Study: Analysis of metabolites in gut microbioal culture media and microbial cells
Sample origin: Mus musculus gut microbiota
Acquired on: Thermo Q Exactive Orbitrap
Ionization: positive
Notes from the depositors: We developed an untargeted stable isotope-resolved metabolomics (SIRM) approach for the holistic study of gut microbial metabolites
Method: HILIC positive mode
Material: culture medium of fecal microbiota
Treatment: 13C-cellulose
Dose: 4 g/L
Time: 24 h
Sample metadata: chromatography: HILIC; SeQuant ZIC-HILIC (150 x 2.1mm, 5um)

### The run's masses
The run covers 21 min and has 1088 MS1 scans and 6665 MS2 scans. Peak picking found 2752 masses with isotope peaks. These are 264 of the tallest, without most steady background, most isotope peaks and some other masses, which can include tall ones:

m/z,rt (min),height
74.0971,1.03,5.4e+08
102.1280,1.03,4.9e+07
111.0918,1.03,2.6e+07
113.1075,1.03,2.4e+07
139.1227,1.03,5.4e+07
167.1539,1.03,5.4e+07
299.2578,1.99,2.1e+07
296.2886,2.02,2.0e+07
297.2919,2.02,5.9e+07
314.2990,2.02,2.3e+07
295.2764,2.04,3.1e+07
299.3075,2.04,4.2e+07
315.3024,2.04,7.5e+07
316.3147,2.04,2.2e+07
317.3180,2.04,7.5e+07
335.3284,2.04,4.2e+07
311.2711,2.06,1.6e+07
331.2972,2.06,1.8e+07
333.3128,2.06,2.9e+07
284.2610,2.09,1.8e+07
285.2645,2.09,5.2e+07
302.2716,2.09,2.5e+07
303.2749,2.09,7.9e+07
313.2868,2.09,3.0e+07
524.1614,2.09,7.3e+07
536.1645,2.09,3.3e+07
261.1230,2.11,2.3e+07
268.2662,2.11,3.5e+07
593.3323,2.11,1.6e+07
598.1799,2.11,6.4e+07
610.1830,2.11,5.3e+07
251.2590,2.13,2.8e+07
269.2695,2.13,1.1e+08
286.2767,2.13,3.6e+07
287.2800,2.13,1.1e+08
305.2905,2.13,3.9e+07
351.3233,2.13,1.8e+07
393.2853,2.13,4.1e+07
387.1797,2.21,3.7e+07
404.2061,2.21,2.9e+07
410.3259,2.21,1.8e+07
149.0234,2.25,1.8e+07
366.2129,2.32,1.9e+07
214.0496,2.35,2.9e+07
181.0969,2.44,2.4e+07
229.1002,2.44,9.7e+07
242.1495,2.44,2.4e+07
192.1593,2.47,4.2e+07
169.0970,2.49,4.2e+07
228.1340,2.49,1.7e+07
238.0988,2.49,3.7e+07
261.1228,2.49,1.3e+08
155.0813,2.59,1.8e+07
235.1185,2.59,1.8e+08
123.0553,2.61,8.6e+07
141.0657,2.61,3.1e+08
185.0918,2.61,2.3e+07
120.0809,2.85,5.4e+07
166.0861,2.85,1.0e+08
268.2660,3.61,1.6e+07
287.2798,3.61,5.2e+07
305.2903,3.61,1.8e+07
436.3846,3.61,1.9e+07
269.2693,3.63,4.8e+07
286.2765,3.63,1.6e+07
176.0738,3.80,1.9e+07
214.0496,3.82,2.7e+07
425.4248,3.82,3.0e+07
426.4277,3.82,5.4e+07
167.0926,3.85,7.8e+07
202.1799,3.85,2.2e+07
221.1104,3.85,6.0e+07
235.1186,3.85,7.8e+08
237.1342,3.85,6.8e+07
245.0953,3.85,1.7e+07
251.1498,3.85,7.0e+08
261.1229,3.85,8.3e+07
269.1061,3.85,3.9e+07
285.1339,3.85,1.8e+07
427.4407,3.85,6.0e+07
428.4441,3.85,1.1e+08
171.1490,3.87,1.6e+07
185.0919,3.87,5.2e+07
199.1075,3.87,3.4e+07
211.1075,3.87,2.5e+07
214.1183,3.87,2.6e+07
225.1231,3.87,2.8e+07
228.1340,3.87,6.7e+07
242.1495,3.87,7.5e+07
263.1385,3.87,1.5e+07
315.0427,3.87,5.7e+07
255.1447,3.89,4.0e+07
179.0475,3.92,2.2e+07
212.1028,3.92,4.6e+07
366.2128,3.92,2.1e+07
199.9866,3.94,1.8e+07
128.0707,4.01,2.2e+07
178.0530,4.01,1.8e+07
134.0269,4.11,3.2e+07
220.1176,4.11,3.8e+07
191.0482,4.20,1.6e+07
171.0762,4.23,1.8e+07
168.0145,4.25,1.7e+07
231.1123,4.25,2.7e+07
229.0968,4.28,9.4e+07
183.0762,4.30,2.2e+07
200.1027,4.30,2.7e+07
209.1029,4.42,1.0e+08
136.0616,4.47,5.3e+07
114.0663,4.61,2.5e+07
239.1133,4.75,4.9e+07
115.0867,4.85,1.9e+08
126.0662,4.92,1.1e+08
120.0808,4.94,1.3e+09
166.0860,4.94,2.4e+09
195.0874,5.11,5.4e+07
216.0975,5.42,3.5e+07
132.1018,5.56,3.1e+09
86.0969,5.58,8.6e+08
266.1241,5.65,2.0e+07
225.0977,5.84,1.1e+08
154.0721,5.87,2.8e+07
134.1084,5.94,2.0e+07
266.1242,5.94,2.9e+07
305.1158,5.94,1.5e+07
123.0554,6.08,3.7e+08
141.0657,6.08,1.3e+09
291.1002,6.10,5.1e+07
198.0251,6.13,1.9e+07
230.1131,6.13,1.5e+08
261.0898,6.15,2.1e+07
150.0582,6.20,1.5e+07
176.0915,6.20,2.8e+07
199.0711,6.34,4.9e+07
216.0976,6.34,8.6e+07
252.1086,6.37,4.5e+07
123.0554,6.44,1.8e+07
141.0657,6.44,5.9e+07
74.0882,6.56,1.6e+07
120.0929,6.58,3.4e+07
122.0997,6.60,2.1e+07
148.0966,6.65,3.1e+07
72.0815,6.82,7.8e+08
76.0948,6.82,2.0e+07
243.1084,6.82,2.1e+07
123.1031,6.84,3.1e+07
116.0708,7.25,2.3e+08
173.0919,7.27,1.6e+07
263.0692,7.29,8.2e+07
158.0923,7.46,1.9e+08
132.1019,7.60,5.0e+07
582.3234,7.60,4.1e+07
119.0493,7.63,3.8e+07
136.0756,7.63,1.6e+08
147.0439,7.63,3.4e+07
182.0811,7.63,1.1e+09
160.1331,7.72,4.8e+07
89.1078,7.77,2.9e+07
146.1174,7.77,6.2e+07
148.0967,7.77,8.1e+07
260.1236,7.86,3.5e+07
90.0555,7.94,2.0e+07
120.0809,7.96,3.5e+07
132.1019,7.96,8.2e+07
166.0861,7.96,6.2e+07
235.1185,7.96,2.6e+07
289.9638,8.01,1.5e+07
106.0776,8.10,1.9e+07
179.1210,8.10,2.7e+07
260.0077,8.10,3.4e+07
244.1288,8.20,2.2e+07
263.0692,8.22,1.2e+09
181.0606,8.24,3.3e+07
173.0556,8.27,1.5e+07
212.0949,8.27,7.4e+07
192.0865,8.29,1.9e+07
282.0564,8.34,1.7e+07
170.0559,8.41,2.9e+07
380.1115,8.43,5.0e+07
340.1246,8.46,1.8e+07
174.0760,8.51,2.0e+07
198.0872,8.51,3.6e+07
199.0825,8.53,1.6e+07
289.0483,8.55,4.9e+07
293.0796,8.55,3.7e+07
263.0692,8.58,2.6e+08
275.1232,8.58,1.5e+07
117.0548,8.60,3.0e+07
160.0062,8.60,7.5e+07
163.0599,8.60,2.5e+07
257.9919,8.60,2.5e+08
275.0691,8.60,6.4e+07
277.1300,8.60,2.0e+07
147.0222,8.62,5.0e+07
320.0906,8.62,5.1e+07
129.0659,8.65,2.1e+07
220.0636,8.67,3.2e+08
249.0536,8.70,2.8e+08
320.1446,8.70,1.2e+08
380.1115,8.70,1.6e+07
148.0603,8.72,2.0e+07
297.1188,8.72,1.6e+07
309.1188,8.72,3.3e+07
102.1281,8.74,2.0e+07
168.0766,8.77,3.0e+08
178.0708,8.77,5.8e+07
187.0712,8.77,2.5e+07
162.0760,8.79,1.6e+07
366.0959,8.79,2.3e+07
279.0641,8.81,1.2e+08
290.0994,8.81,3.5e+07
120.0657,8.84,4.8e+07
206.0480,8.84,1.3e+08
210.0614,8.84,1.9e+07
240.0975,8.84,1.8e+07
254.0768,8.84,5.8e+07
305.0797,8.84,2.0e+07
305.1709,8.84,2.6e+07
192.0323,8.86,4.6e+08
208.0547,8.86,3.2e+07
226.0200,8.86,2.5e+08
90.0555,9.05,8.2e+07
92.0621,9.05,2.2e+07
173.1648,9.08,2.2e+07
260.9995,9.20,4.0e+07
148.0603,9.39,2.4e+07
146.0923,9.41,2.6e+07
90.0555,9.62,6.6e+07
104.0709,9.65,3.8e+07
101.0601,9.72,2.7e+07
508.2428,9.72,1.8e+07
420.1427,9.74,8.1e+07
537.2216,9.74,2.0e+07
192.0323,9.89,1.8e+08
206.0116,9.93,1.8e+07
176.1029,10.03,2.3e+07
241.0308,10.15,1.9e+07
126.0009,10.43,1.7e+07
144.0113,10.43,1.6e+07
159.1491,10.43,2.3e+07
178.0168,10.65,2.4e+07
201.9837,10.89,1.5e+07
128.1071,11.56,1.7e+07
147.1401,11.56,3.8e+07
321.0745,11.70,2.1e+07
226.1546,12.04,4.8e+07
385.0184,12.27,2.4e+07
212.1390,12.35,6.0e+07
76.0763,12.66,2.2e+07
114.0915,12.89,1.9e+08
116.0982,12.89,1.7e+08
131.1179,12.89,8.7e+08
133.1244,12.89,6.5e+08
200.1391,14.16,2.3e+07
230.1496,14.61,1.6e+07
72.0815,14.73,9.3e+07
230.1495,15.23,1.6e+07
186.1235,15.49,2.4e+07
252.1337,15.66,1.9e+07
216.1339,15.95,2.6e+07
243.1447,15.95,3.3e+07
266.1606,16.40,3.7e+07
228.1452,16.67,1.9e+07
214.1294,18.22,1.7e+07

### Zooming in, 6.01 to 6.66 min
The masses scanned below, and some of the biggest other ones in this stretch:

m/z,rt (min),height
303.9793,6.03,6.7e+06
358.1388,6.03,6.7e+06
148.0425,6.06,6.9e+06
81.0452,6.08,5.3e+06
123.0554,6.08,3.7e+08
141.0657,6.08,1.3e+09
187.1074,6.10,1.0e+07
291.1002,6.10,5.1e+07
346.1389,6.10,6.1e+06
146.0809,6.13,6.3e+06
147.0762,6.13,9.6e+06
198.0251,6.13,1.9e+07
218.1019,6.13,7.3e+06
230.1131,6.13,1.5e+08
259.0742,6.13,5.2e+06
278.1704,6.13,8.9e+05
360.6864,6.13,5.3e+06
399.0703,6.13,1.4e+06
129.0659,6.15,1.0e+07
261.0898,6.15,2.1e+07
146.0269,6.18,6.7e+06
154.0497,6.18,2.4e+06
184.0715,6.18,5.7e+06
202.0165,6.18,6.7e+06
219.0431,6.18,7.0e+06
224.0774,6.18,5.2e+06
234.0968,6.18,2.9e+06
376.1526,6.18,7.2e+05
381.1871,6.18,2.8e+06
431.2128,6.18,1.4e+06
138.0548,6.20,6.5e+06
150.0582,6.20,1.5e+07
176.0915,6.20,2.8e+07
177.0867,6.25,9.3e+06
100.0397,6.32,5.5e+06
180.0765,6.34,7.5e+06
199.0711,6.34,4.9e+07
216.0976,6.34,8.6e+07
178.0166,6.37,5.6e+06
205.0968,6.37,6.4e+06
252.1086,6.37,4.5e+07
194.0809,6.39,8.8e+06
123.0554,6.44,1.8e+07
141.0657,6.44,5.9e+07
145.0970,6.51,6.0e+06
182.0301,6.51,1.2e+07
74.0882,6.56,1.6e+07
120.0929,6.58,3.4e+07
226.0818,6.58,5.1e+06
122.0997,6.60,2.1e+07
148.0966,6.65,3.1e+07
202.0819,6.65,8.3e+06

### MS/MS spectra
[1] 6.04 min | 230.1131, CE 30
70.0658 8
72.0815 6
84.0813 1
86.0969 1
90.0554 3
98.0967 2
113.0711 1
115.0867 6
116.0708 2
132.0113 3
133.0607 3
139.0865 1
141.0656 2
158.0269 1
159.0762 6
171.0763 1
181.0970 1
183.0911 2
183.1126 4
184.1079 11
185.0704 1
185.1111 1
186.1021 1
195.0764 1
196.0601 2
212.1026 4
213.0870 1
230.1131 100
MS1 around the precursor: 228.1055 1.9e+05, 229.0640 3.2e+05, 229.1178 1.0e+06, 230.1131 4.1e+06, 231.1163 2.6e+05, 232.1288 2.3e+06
Composition C9H16N3O4+; not identified further. Estimated probability 0.99.
Assigned peaks: 230.1131 precursor; 213.0870 C9H13N2O4+ (NH3 lost); 212.1026 C9H14N3O3+ (H2O lost); 195.0764 C9H11N2O3+ (H2O + NH3 lost); 184.1079 C8H14N3O2+ (CH2O2 lost); 171.0763 C7H11N2O3+ (C2H5NO lost); 159.0762 C6H11N2O3+ (C3H5NO lost); 141.0656 C6H9N2O2+ (C3H7NO2 lost); 139.0865 C7H11N2O+ (C2H5NO3 lost); 133.0607 C4H9N2O3+ (C5H7NO lost); 116.0708 C5H10NO2+ (C4H6N2O2 lost); 115.0867 C5H11N2O+ (C4H5NO3 lost); 113.0711 C5H9N2O+ (C4H7NO3 lost); 98.0967 C6H12N+ (C3H4N2O4 lost); 90.0554 C3H8NO2+ (C6H8N2O2 lost); 86.0969 C5H12N+ (C4H4N2O4 lost); 84.0813 C5H10N+ (C4H6N2O4 lost); 72.0815 C4H10N+ (C5H6N2O4 lost); 70.0658 C4H8N+ (C5H8N2O4 lost)

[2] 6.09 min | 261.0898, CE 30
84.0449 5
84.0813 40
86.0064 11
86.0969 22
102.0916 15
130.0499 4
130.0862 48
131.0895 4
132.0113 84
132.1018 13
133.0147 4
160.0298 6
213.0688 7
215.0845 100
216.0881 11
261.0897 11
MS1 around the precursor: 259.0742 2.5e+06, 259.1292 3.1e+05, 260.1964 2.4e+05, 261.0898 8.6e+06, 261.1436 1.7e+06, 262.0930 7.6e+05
C10H17N2O4S+; most likely C10H16N2O4S as [M+H]+. No structure assigned. Estimated probability 0.78.
Assigned peaks: 261.0897 precursor; 215.0845 C9H15N2O2S+ (CH2O2 lost); 213.0688 C9H13N2O2S+ (CH4O2 lost); 132.1018 C6H14NO2+ (C4H3NO2S lost); 132.0113 C4H6NO2S+ (C6H11NO2 lost); 130.0862 C6H12NO2+ (C4H5NO2S lost); 130.0499 C5H8NO3+ (C5H9NOS lost); 102.0916 C5H12NO+ (C5H5NO3S lost); 86.0969 C5H12N+ (C5H5NO4S lost); 86.0064 C3H4NS+ (C7H13NO4 lost); 84.0813 C5H10N+ (C5H7NO4S lost); 84.0449 C4H6NO+ (C6H11NO3S lost)

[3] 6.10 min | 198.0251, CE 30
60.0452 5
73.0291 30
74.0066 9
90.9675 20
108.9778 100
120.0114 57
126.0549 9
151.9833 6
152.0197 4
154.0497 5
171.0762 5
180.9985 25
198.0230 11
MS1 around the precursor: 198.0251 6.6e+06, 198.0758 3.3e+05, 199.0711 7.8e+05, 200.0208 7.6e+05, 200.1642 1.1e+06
C5H12NO3S2+; most likely C5H11NO3S2 as [M+H]+. No structure assigned. Estimated probability 0.97.
Ranked candidates for C5H11NO3S2 [M+H]+: S-(2-Hydroxyethylmercapto)-cysteine, NC(CSSCCO)C(=O)O (0.29); CC(O)SSCC(N)C(=O)O (in silico) (0.03); none of these (0.68)
Assigned peaks: 180.9985 C5H9O3S2+ (NH3 lost); 152.0197 C4H10NOS2+ (CH2O2 lost); 151.9833 C3H6NO2S2+ (C2H6O lost); 120.0114 C3H6NO2S+ (C2H6OS lost); 108.9778 C2H5OS2+ (C3H7NO2 lost); 90.9675 C2H3S2+ (C3H9NO3 lost); 74.0066 C2H4NS+ (C3H8O3S lost); 73.0291 C3H5O2+ (C2H7NOS2 lost); 60.0452 C2H6NO+ (C3H6O2S2 lost)

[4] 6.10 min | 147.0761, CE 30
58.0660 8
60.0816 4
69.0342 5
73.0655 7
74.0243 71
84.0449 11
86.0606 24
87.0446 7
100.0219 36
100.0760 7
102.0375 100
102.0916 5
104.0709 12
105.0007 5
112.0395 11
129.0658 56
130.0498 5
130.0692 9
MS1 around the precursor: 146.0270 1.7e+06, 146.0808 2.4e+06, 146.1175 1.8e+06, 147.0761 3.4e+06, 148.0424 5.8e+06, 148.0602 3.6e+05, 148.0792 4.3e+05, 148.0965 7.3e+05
C5H11N2O3+; most likely C5H10N2O3 as [M+H]+. No structure assigned. Estimated probability 0.96.
Ranked candidates for C5H10N2O3 [M+H]+: beta-Ureidoisobutyric acid, CC(CNC(N)=O)C(=O)O (0.25); none of these (0.75)
Assigned peaks: 130.0498 C5H8NO3+ (NH3 lost); 129.0658 C5H9N2O2+ (H2O lost); 112.0395 C5H6NO2+ (H2O + NH3 lost); 104.0709 C4H10NO2+ (HNCO lost); 87.0446 C4H7O2+ (CH4N2O lost); 86.0606 C4H8NO+ (CH3NO2 lost); 84.0449 C4H6NO+ (CH5NO2 lost); 74.0243 C2H4NO2+ (C3H7NO lost); 73.0655 C4H9O+ (CH2N2O2 lost); 69.0342 C4H5O+ (CH6N2O2 lost); 60.0816 C3H10N+ (C2HNO3 lost); 58.0660 C3H8N+ (C2H3NO3 lost)

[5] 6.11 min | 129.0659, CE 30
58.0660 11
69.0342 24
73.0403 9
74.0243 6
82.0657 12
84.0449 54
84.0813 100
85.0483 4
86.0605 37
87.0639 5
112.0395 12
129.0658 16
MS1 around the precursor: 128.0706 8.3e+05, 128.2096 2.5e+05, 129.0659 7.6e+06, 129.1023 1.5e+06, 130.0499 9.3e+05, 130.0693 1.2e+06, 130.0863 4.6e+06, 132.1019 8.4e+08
Comes out with scan 4, and together they fit one molecule, C5H10N2O3, as [M+H]+ there and [M+H-H2O]+ here. So this ion is probably C5H9N2O2+.
Assigned peaks: 129.0658 precursor; 112.0395 C5H6NO2+ (NH3 lost); 86.0605 C4H8NO+ (HNCO lost); 84.0449 C4H6NO+ (CH3NO lost); 74.0243 C2H4NO2+ (C3H5N lost); 73.0403 C2H5N2O+ (C3H4O lost); 69.0342 C4H5O+ (CH4N2O lost); 58.0660 C3H8N+ (C2HNO2 lost)

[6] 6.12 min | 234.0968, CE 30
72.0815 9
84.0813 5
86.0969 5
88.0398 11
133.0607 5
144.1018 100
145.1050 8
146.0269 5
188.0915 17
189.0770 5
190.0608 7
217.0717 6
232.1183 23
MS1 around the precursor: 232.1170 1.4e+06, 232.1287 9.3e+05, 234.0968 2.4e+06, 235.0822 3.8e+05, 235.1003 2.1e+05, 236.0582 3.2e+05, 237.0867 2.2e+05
C9H16NO6+; most likely C9H15NO6 as [M+H]+. No structure assigned. Estimated probability 0.95.
Assigned peaks: 217.0717 C9H13O6+ (NH3 lost); 189.0770 C8H13O5+ (CH3NO lost); 188.0915 C8H14NO4+ (CH2O2 lost); 144.1018 C7H14NO2+ (C2H2O4 lost); 88.0398 C3H6NO2+ (C6H10O4 lost); 86.0969 C5H12N+ (C4H4O6 lost); 84.0813 C5H10N+ (C4H6O6 lost); 72.0815 C4H10N+ (C5H6O6 lost)

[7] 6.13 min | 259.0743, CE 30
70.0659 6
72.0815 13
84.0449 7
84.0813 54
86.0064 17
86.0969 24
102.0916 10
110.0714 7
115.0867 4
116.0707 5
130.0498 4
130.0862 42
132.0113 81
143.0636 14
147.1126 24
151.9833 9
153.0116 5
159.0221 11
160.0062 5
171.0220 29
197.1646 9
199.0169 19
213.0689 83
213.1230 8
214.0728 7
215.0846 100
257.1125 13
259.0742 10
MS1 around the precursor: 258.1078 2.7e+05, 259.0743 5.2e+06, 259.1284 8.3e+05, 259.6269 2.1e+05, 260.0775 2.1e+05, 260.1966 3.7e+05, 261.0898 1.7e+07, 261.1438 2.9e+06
Ion C10H15N2O4S+; neutral C10H14N2O4S, RDBE 5; structure open.
Assigned peaks: 259.0742 precursor; 215.0846 C9H15N2O2S+ (CO2 lost); 213.0689 C9H13N2O2S+ (CH2O2 lost); 199.0169 C7H7N2O3S+ (C3H8O lost); 171.0220 C6H7N2O2S+ (C4H8O2 lost); 160.0062 C5H6NO3S+ (C5H9NO lost); 159.0221 C5H7N2O2S+ (C5H8O2 lost); 153.0116 C6H5N2OS+ (C4H10O3 lost); 143.0636 C6H11N2S+ (C4H4O4 lost); 132.0113 C4H6NO2S+ (C6H9NO2 lost); 130.0862 C6H12NO2+ (C4H3NO2S lost); 130.0498 C5H8NO3+ (C5H7NOS lost); 116.0707 C5H10NO2+ (C5H5NO2S lost); 115.0867 C5H11N2O+ (C5H4O3S lost); 102.0916 C5H12NO+ (C5H3NO3S lost); 86.0969 C5H12N+ (C5H3NO4S lost); 86.0064 C3H4NS+ (C7H11NO4 lost); 84.0813 C5H10N+ (C5H5NO4S lost); 84.0449 C4H6NO+ (C6H9NO3S lost); 72.0815 C4H10N+ (C6H5NO4S lost); 70.0659 C4H8N+ (C6H7NO4S lost)

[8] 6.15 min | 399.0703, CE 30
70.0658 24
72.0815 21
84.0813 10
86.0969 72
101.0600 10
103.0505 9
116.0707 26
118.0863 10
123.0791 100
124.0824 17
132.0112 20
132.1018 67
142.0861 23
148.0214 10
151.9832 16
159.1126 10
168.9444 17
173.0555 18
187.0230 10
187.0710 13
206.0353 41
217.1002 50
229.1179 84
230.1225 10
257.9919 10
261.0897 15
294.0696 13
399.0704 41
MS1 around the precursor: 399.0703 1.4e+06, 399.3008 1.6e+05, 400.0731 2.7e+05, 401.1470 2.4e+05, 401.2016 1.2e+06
Fragments with one fitting formula: 173.0555 C6H9N2O4+, 132.1018 C6H14NO2+, 118.0863 C5H12NO2+, 116.0707 C5H10NO2+, 103.0505 C3H7N2O2+, 101.0600 C5H9O2+, 86.0969 C5H12N+, 84.0813 C5H10N+, 72.0815 C4H10N+, 70.0658 C4H8N+. Often a marker: 86.0969 (leucine or isoleucine immonium), 70.0658 (proline immonium); isomers are possible.

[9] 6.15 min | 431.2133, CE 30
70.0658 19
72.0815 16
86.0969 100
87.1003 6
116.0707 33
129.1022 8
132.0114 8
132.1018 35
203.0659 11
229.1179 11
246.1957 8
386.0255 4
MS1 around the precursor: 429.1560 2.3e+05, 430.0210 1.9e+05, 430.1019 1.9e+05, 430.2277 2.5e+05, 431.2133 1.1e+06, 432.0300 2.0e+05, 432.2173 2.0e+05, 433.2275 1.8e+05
C18H31N4O8+; most likely C18H30N4O8 as [M+H]+. No structure assigned. Estimated probability 0.93.
Ranked candidates for C18H30N4O8 [M+H]+: CC(C)CC(NC(=O)C(CC(=O)O)NC(=O)C(N)CO)C(=O)N1CCCC1C(=O)O (in silico) (0.09); CCC(C)C(NC(=O)C(CC(=O)O)NC(=O)C(N)CO)C(=O)N1CCCC1C(=O)O (in silico) (0.03); none of these (0.88)
Assigned peaks: 229.1179 C10H17N2O4+; 203.0659 C7H11N2O5+; 132.1018 C6H14NO2+; 129.1022 C6H13N2O+; 116.0707 C5H10NO2+; 86.0969 C5H12N+; 72.0815 C4H10N+; 70.0658 C4H8N+

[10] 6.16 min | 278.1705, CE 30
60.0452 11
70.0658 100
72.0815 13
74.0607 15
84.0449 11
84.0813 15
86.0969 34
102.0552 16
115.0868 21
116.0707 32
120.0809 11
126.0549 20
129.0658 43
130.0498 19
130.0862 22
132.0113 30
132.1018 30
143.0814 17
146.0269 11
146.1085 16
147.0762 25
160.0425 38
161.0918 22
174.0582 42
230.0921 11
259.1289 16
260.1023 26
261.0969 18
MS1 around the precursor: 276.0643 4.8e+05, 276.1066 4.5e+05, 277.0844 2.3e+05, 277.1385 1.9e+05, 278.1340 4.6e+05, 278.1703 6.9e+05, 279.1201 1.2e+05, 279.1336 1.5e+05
Fragments with one fitting formula: 161.0918 C6H13N2O3+, 147.0762 C5H11N2O3+, 143.0814 C6H11N2O2+, 132.1018 C6H14NO2+, 130.0862 C6H12NO2+, 130.0498 C5H8NO3+, 129.0658 C5H9N2O2+, 120.0809 C8H10N+, 116.0707 C5H10NO2+, 115.0868 C5H11N2O+, 102.0552 C4H8NO2+, 86.0969 C5H12N+, 84.0813 C5H10N+, 84.0449 C4H6NO+, 74.0607 C3H8NO+, 72.0815 C4H10N+, 70.0658 C4H8N+. Often a marker: 86.0969 (leucine or isoleucine immonium), 70.0658 (proline immonium); isomers are possible.

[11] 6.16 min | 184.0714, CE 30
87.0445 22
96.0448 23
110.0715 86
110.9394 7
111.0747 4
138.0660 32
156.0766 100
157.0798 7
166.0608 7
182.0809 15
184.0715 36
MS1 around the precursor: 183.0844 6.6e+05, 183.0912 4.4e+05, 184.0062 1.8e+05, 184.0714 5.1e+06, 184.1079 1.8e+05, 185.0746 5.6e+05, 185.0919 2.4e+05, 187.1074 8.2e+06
Composition C7H10N3O3+; not identified further. Estimated probability 1.00.
Assigned peaks: 184.0715 precursor; 166.0608 C7H8N3O2+ (H2O lost); 156.0766 C6H10N3O2+ (CO lost); 138.0660 C6H8N3O+ (CH2O2 lost); 110.0715 C5H8N3+ (C2H2O3 lost); 96.0448 C5H6NO+ (C2H4N2O2 lost); 87.0445 C4H7O2+ (C3H3N3O lost)

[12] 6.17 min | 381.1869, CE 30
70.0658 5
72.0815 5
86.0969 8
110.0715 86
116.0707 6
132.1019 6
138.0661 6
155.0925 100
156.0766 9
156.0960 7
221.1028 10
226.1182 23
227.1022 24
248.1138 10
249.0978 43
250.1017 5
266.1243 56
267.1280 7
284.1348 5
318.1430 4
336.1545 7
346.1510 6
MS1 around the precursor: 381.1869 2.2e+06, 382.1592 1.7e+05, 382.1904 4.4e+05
C16H25N6O5+; most likely C16H24N6O5 as [M+H]+. No structure assigned. Estimated probability 0.98.
Ranked candidates for C16H24N6O5 [M+H]+: NC(=O)CCC(NC(=O)C(N)Cc1cnc[nH]1)C(=O)N1CCCC1C(=O)O (0.43); none of these (0.57)
Assigned peaks: 346.1510 C16H20N5O4+ (H2O + NH3 lost); 284.1348 C11H18N5O4+ (C5H7NO lost); 266.1243 C11H16N5O3+ (C5H9NO2 lost); 249.0978 C11H13N4O3+ (C5H12N2O2 lost); 248.1138 C11H14N5O2+ (C5H11NO3 lost); 227.1022 C10H15N2O4+ (C6H10N4O lost); 226.1182 C10H16N3O3+ (C6H9N3O2 lost); 221.1028 C10H13N4O2+ (C6H12N2O3 lost); 156.0766 C6H10N3O2+; 155.0925 C6H11N4O+; 138.0661 C6H8N3O+; 132.1019 C6H14NO2+; 116.0707 C5H10NO2+; 110.0715 C5H8N3+; 86.0969 C5H12N+; 72.0815 C4H10N+; 70.0658 C4H8N+

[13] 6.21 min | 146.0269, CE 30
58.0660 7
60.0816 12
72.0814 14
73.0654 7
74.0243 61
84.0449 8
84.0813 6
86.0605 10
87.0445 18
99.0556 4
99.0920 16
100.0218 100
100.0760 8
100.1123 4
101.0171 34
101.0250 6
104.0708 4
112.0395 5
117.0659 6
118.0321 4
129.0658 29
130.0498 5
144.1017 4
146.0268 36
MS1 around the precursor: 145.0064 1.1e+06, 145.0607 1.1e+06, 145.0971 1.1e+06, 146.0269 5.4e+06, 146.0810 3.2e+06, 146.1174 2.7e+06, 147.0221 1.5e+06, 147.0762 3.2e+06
Composition C5H8NO2S+; not identified further. Possibly formed in the source. Estimated probability 0.97.
Assigned peaks: 146.0268 precursor; 118.0321 C4H8NOS+ (CO lost); 112.0395 C5H6NO2+ (H2S lost); 100.0218 C4H6NS+ (CH2O2 lost); 87.0445 C4H7O2+ (CHNS lost); 86.0605 C4H8NO+ (COS lost); 84.0449 C4H6NO+ (CH2OS lost); 74.0243 C2H4NO2+ (C3H4S lost); 58.0660 C3H8N+ (C2O2S lost)

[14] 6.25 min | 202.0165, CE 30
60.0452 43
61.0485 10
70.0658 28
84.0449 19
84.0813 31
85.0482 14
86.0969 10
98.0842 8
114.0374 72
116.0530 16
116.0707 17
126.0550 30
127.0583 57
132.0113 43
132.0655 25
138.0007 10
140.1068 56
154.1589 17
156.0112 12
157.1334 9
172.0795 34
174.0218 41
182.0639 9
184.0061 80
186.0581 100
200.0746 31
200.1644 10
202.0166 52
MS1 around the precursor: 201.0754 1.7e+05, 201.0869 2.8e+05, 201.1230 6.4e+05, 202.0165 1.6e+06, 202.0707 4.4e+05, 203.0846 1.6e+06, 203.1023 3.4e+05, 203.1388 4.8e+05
Composition C7H8NO4S+; not identified further.

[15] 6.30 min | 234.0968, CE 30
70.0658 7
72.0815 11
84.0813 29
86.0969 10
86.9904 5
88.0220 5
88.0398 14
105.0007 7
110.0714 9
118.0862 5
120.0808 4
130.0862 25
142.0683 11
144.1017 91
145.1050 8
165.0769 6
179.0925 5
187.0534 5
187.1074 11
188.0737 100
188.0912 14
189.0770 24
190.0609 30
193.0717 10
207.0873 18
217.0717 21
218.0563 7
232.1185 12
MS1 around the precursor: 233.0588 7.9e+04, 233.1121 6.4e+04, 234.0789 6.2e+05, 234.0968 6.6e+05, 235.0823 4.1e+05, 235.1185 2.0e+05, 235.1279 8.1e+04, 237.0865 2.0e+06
C9H16NO6+; most likely C9H15NO6 as [M+H]+. No structure assigned. Estimated probability 0.94. The spectrum may be mixed.
Assigned peaks: 217.0717 C9H13O6+ (NH3 lost); 207.0873 C8H15O6+ (HCN lost); 193.0717 C7H13O6+ (C2H3N lost); 188.0912 C8H14NO4+ (CH2O2 lost); 179.0925 C7H15O5+ (C2HNO lost); 165.0769 C6H13O5+ (C3H3NO lost); 144.1017 C7H14NO2+ (C2H2O4 lost); 130.0862 C6H12NO2+ (C3H4O4 lost); 120.0808 C8H10N+; 118.0862 C5H12NO2+ (C4H4O4 lost); 88.0398 C3H6NO2+ (C6H10O4 lost); 86.0969 C5H12N+ (C4H4O6 lost); 84.0813 C5H10N+ (C4H6O6 lost); 72.0815 C4H10N+ (C5H6O6 lost); 70.0658 C4H8N+ (C5H8O6 lost)

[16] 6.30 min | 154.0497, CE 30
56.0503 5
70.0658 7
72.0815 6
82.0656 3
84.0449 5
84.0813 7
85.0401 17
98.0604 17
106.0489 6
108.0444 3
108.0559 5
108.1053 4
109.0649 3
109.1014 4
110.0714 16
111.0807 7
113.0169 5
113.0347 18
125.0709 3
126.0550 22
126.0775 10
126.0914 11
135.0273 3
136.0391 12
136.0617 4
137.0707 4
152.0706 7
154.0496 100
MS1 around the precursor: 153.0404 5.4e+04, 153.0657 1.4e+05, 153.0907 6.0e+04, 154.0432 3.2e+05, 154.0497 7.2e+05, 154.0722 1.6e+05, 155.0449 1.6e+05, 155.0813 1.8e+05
Mass differences fit H2O to 136.0391, CO to 126.0550, CH2O2 to 108.0444. Fragments with one fitting formula: 126.0550 C6H8NO2+, 113.0347 C4H5N2O2+, 108.0559 C5H6N3+, 108.0444 C6H6NO+, 98.0604 C5H8NO+, 85.0401 C3H5N2O+, 84.0449 C4H6NO+, 82.0656 C5H8N+, 70.0658 C4H8N+. Often a marker: 84.0449 (glutamate or glutamine fragment), 70.0658 (proline immonium); isomers are possible.

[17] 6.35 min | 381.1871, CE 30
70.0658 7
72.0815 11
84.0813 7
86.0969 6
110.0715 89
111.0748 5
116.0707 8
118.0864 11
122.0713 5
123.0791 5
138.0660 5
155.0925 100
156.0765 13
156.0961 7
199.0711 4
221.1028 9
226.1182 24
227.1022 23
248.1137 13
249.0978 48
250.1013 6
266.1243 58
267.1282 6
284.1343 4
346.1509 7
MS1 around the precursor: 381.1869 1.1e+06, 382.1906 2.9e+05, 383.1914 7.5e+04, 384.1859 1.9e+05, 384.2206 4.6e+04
C16H25N6O5+; most likely C16H24N6O5 as [M+H]+. No structure assigned. Estimated probability 0.98.
Ranked candidates for C16H24N6O5 [M+H]+: NC(=O)CCC(NC(=O)C(N)Cc1cnc[nH]1)C(=O)N1CCCC1C(=O)O (0.43); none of these (0.57)
Assigned peaks: 346.1509 C16H20N5O4+ (H2O + NH3 lost); 266.1243 C11H16N5O3+ (C5H9NO2 lost); 249.0978 C11H13N4O3+ (C5H12N2O2 lost); 248.1137 C11H14N5O2+ (C5H11NO3 lost); 227.1022 C10H15N2O4+ (C6H10N4O lost); 226.1182 C10H16N3O3+ (C6H9N3O2 lost); 221.1028 C10H13N4O2+ (C6H12N2O3 lost); 199.0711 C8H11N2O4+ (C8H14N4O lost); 156.0765 C6H10N3O2+; 155.0925 C6H11N4O+; 138.0660 C6H8N3O+; 122.0713 C6H8N3+; 118.0864 C5H12NO2+; 116.0707 C5H10NO2+; 110.0715 C5H8N3+; 86.0969 C5H12N+; 84.0813 C5H10N+; 72.0815 C4H10N+; 70.0658 C4H8N+

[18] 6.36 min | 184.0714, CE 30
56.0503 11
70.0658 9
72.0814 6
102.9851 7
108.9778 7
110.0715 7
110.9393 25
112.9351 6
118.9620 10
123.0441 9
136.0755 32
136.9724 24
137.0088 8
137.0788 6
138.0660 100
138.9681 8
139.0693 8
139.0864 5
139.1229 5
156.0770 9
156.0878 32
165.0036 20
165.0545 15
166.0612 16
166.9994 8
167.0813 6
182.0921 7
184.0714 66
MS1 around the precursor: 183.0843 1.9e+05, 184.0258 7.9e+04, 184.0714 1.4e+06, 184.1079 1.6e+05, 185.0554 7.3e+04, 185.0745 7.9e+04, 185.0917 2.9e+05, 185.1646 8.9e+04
Ion formula probably C7H10N3O3+. Estimated probability 0.87.
Assigned peaks: 184.0714 precursor; 166.0612 C7H8N3O2+ (H2O lost); 165.0545 C7H7N3O2+•; 156.0770 C6H10N3O2+ (CO lost); 138.0660 C6H8N3O+ (CH2O2 lost); 110.0715 C5H8N3+ (C2H2O3 lost); 72.0814 C4H10N+ (C3N2O3 lost); 70.0658 C4H8N+ (C3H2N2O3 lost); 56.0503 C3H6N+ (C4H4N2O3 lost)

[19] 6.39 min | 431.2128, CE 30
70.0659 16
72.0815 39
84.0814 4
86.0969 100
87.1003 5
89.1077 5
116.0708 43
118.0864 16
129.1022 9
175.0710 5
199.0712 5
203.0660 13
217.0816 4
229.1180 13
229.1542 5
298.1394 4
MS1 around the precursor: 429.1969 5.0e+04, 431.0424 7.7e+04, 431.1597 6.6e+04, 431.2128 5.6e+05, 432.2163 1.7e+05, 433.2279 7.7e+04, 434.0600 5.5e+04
C18H31N4O8+; most likely C18H30N4O8 as [M+H]+. No structure assigned. Estimated probability 0.98.
Ranked candidates for C18H30N4O8 [M+H]+: CC(C)CC(NC(=O)C(CC(=O)O)NC(=O)C(N)CO)C(=O)N1CCCC1C(=O)O (in silico) (0.09); CCC(C)C(NC(=O)C(CC(=O)O)NC(=O)C(N)CO)C(=O)N1CCCC1C(=O)O (in silico) (0.03); none of these (0.88)
Assigned peaks: 298.1394 C13H20N3O5+ (C5H11NO3 lost); 229.1542 C11H21N2O3+; 229.1180 C10H17N2O4+; 217.0816 C8H13N2O5+; 203.0660 C7H11N2O5+; 199.0712 C8H11N2O4+; 175.0710 C6H11N2O4+; 129.1022 C6H13N2O+; 118.0864 C5H12NO2+; 116.0708 C5H10NO2+; 89.1077 C4H13N2+; 86.0969 C5H12N+; 84.0814 C5H10N+; 72.0815 C4H10N+; 70.0659 C4H8N+

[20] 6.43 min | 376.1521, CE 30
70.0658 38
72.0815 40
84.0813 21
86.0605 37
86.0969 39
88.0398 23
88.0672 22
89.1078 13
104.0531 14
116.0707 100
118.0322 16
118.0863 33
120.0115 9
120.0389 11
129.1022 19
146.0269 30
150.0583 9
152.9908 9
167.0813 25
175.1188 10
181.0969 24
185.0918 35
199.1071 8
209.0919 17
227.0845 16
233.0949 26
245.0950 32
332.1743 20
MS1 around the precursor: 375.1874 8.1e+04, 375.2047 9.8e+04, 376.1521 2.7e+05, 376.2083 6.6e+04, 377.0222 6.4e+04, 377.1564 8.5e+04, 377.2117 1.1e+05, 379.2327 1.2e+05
Fragments with one fitting formula: 129.1022 C6H13N2O+, 118.0863 C5H12NO2+, 116.0707 C5H10NO2+, 89.1078 C4H13N2+, 88.0398 C3H6NO2+, 86.0969 C5H12N+, 86.0605 C4H8NO+, 84.0813 C5H10N+, 72.0815 C4H10N+, 70.0658 C4H8N+. Often a marker: 86.0969 (leucine or isoleucine immonium), 84.0813 (lysine or pipecolate immonium), 70.0658 (proline immonium); isomers are possible.

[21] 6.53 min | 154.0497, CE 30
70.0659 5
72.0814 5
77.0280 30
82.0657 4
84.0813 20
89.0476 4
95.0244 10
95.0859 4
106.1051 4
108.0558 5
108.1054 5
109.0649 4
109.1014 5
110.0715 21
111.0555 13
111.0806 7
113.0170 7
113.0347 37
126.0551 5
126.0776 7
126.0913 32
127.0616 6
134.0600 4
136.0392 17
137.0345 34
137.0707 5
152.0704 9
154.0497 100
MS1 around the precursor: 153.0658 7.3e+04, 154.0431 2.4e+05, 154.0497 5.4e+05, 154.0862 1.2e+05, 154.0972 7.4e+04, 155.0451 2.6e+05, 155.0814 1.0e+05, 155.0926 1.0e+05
Mass differences fit H2O to 136.0392, CO to 126.0551. Fragments with one fitting formula: 126.0551 C6H8NO2+, 113.0347 C4H5N2O2+, 108.0558 C5H6N3+, 95.0244 C4H3N2O+, 82.0657 C5H8N+.

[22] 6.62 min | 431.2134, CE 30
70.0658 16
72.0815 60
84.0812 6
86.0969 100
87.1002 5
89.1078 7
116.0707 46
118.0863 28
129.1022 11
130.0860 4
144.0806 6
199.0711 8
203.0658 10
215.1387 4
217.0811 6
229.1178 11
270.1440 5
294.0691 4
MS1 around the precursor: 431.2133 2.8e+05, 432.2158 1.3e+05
Fragments with one fitting formula: 144.0806 C10H10N+, 129.1022 C6H13N2O+, 118.0863 C5H12NO2+, 116.0707 C5H10NO2+, 89.1078 C4H13N2+, 86.0969 C5H12N+, 84.0812 C5H10N+, 72.0815 C4H10N+, 70.0658 C4H8N+. Often a marker: 86.0969 (leucine or isoleucine immonium), 70.0658 (proline immonium); isomers are possible.

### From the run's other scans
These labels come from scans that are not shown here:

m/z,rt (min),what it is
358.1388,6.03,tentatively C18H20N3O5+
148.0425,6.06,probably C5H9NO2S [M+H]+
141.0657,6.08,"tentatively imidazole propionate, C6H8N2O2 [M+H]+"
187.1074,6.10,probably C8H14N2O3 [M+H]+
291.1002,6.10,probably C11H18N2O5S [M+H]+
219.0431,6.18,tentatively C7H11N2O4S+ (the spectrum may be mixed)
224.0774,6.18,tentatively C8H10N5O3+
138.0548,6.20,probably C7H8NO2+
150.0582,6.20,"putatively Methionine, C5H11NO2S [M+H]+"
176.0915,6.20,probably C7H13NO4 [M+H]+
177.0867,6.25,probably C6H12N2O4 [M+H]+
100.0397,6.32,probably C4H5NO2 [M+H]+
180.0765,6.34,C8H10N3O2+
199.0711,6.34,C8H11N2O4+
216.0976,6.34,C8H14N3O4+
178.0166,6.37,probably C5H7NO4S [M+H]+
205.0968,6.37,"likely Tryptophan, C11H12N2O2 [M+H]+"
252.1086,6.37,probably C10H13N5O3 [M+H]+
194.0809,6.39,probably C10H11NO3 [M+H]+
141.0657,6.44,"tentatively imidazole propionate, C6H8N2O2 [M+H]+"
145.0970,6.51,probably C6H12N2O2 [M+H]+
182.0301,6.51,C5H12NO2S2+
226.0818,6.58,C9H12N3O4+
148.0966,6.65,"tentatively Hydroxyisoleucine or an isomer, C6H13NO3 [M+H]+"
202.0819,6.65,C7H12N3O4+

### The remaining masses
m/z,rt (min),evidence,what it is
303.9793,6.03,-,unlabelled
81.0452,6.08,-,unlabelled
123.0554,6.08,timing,probably [M+H-H2O]+ of the molecule that gives 141.0657 (tentatively imidazole propionate)
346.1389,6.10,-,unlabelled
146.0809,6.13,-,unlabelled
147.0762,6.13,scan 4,probably C5H10N2O3 [M+H]+
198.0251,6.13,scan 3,probably C5H11NO3S2 [M+H]+
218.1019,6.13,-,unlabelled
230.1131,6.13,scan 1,C9H16N3O4+
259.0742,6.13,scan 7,C10H15N2O4S+
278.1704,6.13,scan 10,unlabelled
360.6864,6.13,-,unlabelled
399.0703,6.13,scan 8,unlabelled
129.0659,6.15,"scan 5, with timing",probably [M+H-H2O]+ of the molecule that gives 147.0762 (C5H10N2O3)
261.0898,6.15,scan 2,probably C10H16N2O4S [M+H]+
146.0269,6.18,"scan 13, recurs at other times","C5H8NO2S+ (perhaps background, or a peak's tail)"
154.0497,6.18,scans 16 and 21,unlabelled
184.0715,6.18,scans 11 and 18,C7H10N3O3+
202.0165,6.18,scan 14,probably C7H8NO4S+
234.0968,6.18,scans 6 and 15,probably C9H15NO6 [M+H]+
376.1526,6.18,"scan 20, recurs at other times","unlabelled (perhaps background, or a peak's tail)"
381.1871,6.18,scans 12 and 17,probably C16H24N6O5 [M+H]+
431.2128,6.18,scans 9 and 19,probably C18H30N4O8 [M+H]+
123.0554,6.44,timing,probably [M+H-H2O]+ of the molecule that gives 141.0657 (tentatively imidazole propionate)
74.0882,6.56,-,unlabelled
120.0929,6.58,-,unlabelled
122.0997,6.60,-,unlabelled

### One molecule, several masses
- At 6.08 min, 2 masses probably come from one molecule, tentatively imidazole propionate (C6H8N2O2): 141.0657 [M+H]+ and 123.0554 [M+H-H2O]+.
- At 6.13 min, 2 masses probably come from one molecule, C5H10N2O3: 147.0762 [M+H]+ and 129.0659 [M+H-H2O]+.
- At 6.44 min, 2 masses probably come from one molecule, tentatively imidazole propionate (C6H8N2O2): 141.0657 [M+H]+ and 123.0554 [M+H-H2O]+.